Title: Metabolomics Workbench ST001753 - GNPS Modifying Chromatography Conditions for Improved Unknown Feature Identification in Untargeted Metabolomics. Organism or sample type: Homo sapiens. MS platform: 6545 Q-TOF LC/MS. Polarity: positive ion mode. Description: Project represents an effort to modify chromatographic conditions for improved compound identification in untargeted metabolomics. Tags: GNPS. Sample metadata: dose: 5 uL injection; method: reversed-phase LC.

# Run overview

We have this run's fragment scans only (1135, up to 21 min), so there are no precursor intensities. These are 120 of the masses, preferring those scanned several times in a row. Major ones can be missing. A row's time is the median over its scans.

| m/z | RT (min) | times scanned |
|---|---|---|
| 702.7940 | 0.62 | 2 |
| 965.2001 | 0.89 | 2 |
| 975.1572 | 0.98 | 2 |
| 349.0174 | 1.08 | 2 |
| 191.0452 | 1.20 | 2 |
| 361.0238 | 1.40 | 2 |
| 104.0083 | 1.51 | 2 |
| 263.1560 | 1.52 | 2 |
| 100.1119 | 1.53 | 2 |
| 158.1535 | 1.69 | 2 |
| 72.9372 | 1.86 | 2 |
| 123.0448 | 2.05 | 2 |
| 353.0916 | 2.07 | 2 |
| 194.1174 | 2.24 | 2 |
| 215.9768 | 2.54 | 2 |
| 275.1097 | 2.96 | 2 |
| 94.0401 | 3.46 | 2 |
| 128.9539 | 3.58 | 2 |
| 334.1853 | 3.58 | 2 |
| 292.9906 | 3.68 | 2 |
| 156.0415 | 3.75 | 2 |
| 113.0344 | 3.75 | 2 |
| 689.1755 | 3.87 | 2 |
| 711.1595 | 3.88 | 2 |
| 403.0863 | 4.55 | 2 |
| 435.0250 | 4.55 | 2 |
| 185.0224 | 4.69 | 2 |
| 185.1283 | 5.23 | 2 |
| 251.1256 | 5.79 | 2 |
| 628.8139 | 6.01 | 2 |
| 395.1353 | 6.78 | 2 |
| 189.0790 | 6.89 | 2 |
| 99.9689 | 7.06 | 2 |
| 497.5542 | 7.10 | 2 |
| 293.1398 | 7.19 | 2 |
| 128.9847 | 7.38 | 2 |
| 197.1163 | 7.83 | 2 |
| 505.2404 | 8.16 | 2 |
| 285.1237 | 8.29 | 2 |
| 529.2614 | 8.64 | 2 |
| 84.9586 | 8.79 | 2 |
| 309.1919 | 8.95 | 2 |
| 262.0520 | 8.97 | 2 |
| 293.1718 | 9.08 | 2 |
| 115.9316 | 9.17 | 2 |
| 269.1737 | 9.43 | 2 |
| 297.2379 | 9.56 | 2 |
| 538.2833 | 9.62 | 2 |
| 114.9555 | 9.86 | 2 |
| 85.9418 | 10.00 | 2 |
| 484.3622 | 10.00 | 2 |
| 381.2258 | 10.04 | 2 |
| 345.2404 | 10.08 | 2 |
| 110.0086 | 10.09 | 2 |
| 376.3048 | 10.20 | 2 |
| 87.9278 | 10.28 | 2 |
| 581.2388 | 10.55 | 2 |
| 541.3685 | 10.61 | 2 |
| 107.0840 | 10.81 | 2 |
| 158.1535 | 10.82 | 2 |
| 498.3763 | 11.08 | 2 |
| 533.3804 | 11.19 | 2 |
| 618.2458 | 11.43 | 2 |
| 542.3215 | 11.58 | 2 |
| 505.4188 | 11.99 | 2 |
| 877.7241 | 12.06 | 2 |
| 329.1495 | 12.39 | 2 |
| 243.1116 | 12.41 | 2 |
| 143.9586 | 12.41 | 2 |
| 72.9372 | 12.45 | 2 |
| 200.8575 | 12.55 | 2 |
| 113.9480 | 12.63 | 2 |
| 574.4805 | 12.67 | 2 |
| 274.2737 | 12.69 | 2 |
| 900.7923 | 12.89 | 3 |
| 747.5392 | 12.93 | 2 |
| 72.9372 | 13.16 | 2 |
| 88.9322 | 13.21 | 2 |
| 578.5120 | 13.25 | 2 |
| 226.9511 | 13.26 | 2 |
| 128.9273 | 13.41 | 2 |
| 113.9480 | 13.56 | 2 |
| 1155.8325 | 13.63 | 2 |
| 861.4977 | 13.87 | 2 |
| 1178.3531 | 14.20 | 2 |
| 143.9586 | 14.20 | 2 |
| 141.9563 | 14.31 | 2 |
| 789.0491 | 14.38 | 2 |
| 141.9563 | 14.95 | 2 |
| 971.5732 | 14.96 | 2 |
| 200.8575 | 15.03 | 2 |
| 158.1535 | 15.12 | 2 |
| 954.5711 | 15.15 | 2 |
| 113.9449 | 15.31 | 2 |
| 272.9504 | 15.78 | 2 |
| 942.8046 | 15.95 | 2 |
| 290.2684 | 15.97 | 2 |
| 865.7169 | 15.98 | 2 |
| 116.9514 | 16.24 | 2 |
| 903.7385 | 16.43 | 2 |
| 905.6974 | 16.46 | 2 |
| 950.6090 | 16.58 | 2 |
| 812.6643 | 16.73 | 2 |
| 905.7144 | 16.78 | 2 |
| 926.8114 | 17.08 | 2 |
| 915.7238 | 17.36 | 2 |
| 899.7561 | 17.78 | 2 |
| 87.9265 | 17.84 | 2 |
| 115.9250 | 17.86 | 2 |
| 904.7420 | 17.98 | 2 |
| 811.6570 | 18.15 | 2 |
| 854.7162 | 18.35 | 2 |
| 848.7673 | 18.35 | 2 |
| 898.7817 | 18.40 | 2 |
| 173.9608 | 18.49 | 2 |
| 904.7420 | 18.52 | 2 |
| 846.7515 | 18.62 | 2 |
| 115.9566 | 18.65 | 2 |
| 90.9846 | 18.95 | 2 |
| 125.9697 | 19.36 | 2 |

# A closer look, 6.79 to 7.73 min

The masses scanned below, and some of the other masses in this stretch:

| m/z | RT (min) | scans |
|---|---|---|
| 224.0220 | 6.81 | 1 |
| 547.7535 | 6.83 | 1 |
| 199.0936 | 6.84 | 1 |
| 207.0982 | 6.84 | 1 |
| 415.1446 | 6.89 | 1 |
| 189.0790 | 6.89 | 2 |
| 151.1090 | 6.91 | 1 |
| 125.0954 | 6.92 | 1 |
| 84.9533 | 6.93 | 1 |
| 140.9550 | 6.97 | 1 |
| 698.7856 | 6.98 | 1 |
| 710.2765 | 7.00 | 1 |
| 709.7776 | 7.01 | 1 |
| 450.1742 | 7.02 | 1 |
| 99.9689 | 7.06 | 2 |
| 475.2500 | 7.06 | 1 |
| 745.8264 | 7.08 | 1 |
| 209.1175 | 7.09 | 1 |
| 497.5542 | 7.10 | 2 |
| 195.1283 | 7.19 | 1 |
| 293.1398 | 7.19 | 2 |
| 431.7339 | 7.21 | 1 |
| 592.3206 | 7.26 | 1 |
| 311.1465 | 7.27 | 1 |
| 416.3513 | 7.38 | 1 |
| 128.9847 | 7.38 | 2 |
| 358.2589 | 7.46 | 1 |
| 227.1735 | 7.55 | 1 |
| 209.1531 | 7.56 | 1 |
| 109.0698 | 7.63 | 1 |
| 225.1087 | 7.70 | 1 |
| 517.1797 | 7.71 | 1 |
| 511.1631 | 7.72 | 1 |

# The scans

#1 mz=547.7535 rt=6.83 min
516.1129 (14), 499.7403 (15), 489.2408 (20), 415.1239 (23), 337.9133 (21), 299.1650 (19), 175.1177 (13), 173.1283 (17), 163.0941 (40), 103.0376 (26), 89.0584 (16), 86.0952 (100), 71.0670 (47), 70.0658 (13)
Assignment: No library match. No confident formula. Fragments with one fitting formula: 103.0376 C4H7O3+, 89.0584 C4H9O2+, 86.0952 C5H12N+, 70.0658 C4H8N+.

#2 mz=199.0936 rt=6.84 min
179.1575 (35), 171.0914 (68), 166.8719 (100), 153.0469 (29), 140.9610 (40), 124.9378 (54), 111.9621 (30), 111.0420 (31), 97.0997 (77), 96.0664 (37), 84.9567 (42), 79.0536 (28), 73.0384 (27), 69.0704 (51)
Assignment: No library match. No confident formula. Fragments with one fitting formula: 69.0704 C5H9+.

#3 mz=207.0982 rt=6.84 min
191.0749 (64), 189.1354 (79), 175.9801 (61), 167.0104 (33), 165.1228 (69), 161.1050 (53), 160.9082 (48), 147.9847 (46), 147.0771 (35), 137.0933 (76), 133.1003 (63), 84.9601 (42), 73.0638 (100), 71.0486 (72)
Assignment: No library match. No confident formula. Mass differences fit C2H4O2 to 147.0771.

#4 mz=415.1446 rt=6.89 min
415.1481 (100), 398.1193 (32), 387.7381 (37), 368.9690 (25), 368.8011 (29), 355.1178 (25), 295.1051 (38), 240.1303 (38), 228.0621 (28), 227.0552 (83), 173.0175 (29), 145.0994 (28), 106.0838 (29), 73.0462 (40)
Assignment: flecainide, O=C(NCC1CCCCN1)c1cc(OCC(F)(F)F)ccc1OCC(F)(F)F; C17H20F6N2O3, [M+H]+. No standard was run.

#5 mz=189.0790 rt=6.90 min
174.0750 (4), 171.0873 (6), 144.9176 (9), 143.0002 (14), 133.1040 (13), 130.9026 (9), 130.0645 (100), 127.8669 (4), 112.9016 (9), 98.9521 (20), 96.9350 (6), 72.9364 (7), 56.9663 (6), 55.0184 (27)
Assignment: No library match. No confident formula. Fragments with one fitting formula: 130.0645 C9H8N+, 55.0184 C3H3O+.

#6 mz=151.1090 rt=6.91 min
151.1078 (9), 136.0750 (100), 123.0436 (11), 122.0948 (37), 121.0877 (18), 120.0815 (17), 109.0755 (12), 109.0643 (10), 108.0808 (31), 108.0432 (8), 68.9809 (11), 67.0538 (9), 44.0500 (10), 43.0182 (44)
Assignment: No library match. No confident formula. Fragments with one fitting formula: 109.0755 C6H9N2+, 108.0808 C7H10N+, 44.0500 C2H6N+, 43.0182 C2H3O+.

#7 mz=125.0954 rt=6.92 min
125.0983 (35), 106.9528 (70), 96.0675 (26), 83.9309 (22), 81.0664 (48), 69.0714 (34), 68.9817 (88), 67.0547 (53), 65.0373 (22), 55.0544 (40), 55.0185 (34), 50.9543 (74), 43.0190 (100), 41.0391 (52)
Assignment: Best ion formula, uncertain: C8H13O+. This spectrum alone may not be enough to confirm it. Some main peaks are unassigned, so the spectrum may be mixed.

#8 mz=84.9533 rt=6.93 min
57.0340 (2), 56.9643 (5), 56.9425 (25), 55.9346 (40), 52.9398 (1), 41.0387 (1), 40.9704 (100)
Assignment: Reads as inorganic or metal-containing ion. Estimated probability 0.80.

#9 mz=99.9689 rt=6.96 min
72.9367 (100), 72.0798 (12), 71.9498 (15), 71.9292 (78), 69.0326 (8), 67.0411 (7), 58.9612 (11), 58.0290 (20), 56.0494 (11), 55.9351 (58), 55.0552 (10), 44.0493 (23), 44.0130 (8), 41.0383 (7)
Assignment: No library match. No confident formula.

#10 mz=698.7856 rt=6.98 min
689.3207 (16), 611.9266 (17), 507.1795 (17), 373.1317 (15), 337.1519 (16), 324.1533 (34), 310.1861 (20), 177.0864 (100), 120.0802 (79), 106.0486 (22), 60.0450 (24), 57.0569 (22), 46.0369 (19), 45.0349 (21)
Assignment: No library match. No confident formula. Fragments with one fitting formula: 120.0802 C8H10N+, 106.0486 C3H8NO3+, 60.0450 C2H6NO+.

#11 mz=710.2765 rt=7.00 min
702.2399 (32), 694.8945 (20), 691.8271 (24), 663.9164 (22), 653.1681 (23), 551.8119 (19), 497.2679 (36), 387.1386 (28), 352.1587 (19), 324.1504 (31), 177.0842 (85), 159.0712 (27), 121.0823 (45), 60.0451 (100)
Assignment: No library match. No confident formula. Fragments with one fitting formula: 60.0451 C2H6NO+.

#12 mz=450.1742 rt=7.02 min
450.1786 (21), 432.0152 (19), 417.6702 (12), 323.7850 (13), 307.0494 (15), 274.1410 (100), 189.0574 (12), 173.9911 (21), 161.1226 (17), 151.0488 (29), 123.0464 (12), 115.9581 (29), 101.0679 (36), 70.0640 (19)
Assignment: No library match. No confident formula. Mass differences fit C6H8O6 to 274.1410. Fragments with one fitting formula: 70.0640 C4H8N+.

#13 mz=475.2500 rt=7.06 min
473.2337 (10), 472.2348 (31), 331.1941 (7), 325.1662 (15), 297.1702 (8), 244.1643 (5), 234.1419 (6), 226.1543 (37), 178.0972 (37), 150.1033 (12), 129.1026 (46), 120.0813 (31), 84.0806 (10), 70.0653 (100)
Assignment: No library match. No confident formula. Fragments with one fitting formula: 120.0813 C8H10N+, 84.0806 C5H10N+, 70.0653 C4H8N+.

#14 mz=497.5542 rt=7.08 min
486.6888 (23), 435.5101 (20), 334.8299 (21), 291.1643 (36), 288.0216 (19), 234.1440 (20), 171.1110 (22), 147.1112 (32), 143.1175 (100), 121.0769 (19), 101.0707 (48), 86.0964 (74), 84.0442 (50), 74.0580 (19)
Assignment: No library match. No confident formula. Fragments with one fitting formula: 101.0707 C4H9N2O+, 86.0964 C5H12N+, 84.0442 C4H6NO+.

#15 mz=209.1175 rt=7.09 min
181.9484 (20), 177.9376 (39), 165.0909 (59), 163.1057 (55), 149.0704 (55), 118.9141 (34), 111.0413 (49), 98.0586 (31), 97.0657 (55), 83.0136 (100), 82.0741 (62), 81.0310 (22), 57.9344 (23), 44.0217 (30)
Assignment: Best ion formula, uncertain: C12H17O3+. Some main peaks are unassigned, so the spectrum may be mixed.

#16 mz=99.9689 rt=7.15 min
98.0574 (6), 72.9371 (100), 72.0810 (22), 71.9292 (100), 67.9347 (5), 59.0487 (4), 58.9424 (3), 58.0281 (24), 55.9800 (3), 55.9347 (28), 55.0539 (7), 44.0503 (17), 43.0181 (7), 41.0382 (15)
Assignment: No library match. No confident formula.

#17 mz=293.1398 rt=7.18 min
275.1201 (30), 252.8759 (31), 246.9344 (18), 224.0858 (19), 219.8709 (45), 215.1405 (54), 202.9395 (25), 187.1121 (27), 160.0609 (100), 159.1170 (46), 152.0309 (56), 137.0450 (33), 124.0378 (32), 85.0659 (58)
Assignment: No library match. No confident formula. Fragments with one fitting formula: 159.1170 C12H15+, 85.0659 C5H9O+.

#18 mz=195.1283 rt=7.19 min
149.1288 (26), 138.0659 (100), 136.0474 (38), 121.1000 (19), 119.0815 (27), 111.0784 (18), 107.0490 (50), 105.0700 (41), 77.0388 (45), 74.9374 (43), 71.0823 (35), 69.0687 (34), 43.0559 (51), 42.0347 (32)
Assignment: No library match. No confident formula.

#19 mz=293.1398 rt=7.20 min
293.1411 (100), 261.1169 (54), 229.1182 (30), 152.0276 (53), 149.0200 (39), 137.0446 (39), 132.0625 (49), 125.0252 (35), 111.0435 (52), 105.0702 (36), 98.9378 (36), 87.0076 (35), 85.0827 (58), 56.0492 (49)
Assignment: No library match. No confident formula. Fragments with one fitting formula: 105.0702 C8H9+, 87.0076 C3H3O3+, 56.0492 C3H6N+.

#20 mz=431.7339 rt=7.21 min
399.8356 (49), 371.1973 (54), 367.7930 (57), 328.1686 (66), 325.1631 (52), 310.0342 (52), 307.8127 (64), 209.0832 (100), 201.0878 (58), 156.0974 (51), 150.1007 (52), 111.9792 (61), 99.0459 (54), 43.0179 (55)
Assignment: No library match. No confident formula. Fragments with one fitting formula: 43.0179 C2H3O+.

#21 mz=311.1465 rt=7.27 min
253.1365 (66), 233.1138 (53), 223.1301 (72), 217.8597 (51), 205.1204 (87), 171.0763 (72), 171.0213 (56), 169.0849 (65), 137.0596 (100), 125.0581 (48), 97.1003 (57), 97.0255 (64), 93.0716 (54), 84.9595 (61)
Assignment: Best ion formula, uncertain: C14H24NaO6+. Estimated probability 0.54.
Peaks: 97.0255 C3H6NaO2+; 97.1003 C7H13+; 125.0581 C5H10NaO2+; 137.0596 C8H9O2+; 169.0849 C9H13O3+; 205.1204 C11H18NaO2+; 223.1301 C11H20NaO3+ loss of C3H4O3; 233.1138 C12H18NaO3+ loss of C2H6O3

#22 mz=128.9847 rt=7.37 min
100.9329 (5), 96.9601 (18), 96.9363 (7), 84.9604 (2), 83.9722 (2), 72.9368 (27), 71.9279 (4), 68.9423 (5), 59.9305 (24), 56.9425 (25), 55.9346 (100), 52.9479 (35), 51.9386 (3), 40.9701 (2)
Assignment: Reads as inorganic or metal-containing ion. Estimated probability 0.80.

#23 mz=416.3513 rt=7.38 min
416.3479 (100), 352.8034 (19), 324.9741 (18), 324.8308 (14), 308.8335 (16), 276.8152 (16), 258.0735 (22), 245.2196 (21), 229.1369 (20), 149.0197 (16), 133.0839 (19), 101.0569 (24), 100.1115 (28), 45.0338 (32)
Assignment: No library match. No confident formula. Fragments with one fitting formula: 100.1115 C6H14N+, 45.0338 C2H5O+.

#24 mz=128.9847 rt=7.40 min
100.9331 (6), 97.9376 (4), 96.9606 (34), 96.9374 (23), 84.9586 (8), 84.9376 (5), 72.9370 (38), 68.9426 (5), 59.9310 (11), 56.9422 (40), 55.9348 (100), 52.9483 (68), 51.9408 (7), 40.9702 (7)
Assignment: Reads as inorganic or metal-containing ion. Estimated probability 0.80.

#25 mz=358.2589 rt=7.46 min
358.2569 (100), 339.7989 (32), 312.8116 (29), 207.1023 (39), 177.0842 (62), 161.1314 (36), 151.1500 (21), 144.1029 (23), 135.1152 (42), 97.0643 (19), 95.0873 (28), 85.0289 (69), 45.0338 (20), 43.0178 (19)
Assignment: acylcarnitine; CAR 12:1;O; C19H35NO5; [M+H]+.
Peaks: 43.0178 C2H3O+; 45.0338 C2H5O+; 85.0289 C4H5O2+; 97.0643 C6H9O+; 144.1029 C7H14NO2+; 161.1314 C12H17+; 358.2569 precursor

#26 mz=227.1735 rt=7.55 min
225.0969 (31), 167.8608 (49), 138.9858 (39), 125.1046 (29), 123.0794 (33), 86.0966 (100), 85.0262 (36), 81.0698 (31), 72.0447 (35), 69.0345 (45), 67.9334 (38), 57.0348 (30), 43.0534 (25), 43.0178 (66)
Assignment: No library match. No confident formula. Fragments with one fitting formula: 86.0966 C5H12N+, 81.0698 C6H9+, 43.0534 C3H7+, 43.0178 C2H3O+.

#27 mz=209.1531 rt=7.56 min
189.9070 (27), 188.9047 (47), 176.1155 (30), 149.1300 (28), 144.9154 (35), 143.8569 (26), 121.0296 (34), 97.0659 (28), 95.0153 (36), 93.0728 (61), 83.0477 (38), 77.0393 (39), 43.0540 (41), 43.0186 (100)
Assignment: Likely formula C13H20O2 ([M+H]+, ion C13H21O2+). Some main peaks are unassigned, so the spectrum may be mixed.

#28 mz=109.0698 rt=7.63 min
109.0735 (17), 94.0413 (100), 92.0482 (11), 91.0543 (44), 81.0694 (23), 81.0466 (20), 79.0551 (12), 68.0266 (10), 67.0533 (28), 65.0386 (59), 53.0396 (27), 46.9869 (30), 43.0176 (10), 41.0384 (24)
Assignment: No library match. No confident formula.

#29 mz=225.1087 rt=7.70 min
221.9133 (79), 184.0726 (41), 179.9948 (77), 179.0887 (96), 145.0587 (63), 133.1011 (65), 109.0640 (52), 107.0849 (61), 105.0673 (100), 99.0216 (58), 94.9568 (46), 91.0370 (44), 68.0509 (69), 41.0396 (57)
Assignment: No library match. No confident formula.

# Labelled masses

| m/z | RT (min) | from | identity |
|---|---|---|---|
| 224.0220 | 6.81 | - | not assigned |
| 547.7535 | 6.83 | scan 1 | not assigned |
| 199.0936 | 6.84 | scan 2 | not assigned |
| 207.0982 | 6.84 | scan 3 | not assigned |
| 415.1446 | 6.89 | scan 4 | likely flecainide, C17H20F6N2O3 [M+H]+ |
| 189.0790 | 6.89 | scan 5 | not assigned |
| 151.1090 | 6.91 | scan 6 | not assigned |
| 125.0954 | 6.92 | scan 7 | tentatively C8H13O+ (the spectrum may be mixed) |
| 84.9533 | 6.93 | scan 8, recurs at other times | probably an inorganic or metal-containing ion (perhaps background, or a peak's tail) |
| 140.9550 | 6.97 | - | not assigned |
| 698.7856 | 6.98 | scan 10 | not assigned |
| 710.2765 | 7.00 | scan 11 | not assigned |
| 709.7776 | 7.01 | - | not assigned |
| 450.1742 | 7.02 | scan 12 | not assigned |
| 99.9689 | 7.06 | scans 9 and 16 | not assigned |
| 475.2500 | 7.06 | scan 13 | not assigned |
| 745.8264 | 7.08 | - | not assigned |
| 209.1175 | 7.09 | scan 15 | tentatively C12H17O3+ (the spectrum may be mixed) |
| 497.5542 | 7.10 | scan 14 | not assigned |
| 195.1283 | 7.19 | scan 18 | not assigned |
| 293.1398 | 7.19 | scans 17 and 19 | not assigned |
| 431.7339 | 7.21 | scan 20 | not assigned |
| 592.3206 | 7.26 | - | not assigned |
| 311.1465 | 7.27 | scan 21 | tentatively C14H24NaO6+ |
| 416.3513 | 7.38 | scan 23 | not assigned |
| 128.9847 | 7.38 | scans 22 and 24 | probably an inorganic or metal-containing ion |
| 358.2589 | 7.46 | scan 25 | CAR 12:1;O, C19H35NO5 [M+H]+ |
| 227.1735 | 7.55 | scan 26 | not assigned |
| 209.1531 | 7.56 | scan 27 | probably C13H20O2 [M+H]+ (the spectrum may be mixed) |
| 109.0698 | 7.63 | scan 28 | not assigned |
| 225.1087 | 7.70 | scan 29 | not assigned |
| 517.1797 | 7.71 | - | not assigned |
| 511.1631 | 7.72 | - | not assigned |